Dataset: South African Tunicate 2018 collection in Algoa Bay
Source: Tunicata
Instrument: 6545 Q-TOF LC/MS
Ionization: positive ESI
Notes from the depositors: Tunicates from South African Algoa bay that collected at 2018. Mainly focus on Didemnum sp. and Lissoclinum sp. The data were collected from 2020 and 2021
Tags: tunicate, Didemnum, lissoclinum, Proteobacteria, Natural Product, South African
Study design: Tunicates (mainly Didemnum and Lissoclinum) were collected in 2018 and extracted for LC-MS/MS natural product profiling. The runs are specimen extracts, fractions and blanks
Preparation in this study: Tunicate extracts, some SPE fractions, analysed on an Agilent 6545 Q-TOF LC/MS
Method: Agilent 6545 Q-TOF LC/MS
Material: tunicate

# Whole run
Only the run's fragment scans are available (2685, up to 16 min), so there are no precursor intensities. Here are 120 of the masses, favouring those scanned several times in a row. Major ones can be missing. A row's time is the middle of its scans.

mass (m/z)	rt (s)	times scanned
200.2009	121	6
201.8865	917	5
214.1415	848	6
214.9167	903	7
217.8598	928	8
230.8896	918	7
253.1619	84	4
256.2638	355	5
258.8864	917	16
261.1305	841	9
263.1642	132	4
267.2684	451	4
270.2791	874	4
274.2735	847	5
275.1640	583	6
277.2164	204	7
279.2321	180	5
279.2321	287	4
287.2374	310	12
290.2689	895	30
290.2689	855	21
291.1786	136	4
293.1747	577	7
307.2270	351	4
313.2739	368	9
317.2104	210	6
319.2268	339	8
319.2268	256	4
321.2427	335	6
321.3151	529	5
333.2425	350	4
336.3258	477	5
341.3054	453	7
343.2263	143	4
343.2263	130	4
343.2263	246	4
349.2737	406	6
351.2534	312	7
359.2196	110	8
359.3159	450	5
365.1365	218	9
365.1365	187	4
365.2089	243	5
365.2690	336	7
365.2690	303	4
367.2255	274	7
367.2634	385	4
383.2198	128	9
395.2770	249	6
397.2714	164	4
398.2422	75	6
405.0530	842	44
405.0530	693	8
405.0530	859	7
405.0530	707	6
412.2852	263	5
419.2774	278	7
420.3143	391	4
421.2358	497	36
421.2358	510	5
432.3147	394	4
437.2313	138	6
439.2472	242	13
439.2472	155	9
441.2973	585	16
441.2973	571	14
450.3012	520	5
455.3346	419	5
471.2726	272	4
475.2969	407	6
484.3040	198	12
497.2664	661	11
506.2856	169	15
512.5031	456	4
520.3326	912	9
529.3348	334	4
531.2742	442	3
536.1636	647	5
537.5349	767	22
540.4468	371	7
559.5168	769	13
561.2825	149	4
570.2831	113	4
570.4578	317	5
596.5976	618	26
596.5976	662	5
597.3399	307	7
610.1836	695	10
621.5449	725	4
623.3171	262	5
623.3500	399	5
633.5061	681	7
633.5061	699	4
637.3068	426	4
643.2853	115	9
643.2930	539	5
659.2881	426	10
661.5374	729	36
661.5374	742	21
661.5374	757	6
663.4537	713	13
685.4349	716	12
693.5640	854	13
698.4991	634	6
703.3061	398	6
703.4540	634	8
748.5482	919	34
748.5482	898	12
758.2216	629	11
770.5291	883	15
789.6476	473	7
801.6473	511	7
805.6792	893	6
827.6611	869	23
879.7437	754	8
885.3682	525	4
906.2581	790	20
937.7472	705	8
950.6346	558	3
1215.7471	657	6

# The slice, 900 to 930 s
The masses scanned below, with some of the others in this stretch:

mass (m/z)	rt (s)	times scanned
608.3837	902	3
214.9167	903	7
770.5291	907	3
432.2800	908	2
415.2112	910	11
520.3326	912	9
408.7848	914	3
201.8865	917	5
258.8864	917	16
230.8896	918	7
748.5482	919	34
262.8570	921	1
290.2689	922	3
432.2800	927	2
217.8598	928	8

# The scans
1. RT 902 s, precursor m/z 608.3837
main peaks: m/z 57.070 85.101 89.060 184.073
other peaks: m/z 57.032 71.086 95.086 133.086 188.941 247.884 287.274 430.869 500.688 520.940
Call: Small ions: 133.086 C6H13O3+, 95.086 C7H11+, 89.060 C4H9O2+, 85.101 C6H13+, 71.086 C5H11+, 57.070 C4H9+. Formula: undetermined. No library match.

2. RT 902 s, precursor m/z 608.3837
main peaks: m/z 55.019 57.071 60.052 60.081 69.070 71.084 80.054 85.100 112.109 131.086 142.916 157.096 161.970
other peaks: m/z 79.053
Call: Best ion formula, uncertain: C26H58NO14+. A better scan would help confirm this. Some main peaks are unassigned, so the spectrum may be mixed.

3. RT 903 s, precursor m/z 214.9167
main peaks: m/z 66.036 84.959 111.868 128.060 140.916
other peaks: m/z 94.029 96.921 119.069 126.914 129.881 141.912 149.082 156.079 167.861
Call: Likely inorganic or metal-containing ion. Confidence 0.65.

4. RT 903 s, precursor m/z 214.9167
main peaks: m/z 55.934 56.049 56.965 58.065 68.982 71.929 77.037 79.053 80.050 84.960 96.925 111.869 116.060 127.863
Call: Likely inorganic or metal-containing ion. A better scan would help confirm this. Confidence 0.76.

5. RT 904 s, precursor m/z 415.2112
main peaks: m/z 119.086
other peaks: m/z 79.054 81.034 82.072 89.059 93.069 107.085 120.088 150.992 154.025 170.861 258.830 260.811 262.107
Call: Best ion formula, uncertain: C24H31O6+. Confidence 0.87.
Assigned peaks: 79.054: C6H7+; 81.034: C5H5O+; 107.085: C8H11+; 119.086: C9H11+

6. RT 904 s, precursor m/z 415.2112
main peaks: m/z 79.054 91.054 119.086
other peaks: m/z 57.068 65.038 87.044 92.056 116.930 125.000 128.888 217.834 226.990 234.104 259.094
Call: Best ion formula, uncertain: C24H31O6+. Confidence 0.54.
Assigned peaks: 65.038: C5H5+; 79.054: C6H7+; 87.044: C4H7O2+; 91.054: C7H7+; 119.086: C9H11+
Ranked candidates: 15% CCc1ccc(C2OC3COC(c4ccc(CC)cc4)OC3C(C(O)CO)O2)cc1 as [M+H]+; 12% Schizandrin, COc1cc2c(c(OC)c1OC)-c1c(cc(OC)c(OC)c1OC)CC(C)(O)C(C)C2 as [M+H-H2O]+; 73% other

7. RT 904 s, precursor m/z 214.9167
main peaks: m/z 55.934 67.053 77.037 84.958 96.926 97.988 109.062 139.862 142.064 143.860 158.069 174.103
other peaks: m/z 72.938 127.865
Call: Likely inorganic or metal-containing ion. A better scan would help confirm this. Confidence 0.75.

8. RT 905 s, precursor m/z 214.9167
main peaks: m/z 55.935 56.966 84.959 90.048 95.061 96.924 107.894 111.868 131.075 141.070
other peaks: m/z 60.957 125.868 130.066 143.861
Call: Likely inorganic or metal-containing ion. Confidence 0.65.

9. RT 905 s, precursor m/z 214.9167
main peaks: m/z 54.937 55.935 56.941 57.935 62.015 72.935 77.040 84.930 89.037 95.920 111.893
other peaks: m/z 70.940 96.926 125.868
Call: Likely inorganic or metal-containing ion. Confidence 0.65.

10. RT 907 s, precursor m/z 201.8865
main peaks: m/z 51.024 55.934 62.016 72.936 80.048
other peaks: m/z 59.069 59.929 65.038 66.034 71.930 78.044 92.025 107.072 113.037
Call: Likely inorganic or metal-containing ion. A better scan would help confirm this. Confidence 0.78.

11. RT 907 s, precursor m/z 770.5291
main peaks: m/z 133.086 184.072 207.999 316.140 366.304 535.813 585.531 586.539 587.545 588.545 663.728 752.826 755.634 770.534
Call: A weak lead: PS O-34:1, C40H78NO9P, [M+Na]+.

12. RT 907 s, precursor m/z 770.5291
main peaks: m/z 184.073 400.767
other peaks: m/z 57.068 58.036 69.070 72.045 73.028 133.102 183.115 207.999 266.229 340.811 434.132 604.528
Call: Small ions: 73.028 C3H5O2+, 72.045 C3H6NO+, 69.070 C5H9+. Formula: undetermined. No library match.

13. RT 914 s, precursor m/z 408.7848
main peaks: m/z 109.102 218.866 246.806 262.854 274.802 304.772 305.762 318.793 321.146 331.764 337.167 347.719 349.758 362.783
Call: Likely inorganic or metal-containing ion. Confidence 0.65.

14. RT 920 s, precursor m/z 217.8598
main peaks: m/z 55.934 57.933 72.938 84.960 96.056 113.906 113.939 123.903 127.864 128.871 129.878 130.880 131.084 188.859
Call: Likely inorganic or metal-containing ion. Confidence 0.65.

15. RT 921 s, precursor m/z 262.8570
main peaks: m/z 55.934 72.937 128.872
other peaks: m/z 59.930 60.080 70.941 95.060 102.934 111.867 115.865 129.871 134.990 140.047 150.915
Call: Likely inorganic or metal-containing ion. Confidence 0.65.

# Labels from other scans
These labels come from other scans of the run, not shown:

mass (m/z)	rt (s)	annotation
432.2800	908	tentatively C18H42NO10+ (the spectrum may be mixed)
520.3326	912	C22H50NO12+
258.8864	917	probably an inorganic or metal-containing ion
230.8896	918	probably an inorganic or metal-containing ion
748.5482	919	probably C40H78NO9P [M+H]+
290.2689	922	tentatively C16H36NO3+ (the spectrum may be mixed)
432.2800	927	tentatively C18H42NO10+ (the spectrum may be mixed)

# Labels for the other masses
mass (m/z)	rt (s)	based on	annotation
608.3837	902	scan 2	tentatively C26H58NO14+ (the spectrum may be mixed)
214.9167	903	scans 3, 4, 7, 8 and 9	probably an inorganic or metal-containing ion
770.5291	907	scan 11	tentatively PS O-34:1, C40H78NO9P [M+Na]+
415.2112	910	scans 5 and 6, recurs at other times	tentatively C24H31O6+ (perhaps background, or a peak's tail)
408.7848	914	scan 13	probably an inorganic or metal-containing ion
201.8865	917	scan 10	probably an inorganic or metal-containing ion
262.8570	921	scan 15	probably an inorganic or metal-containing ion
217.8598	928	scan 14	probably an inorganic or metal-containing ion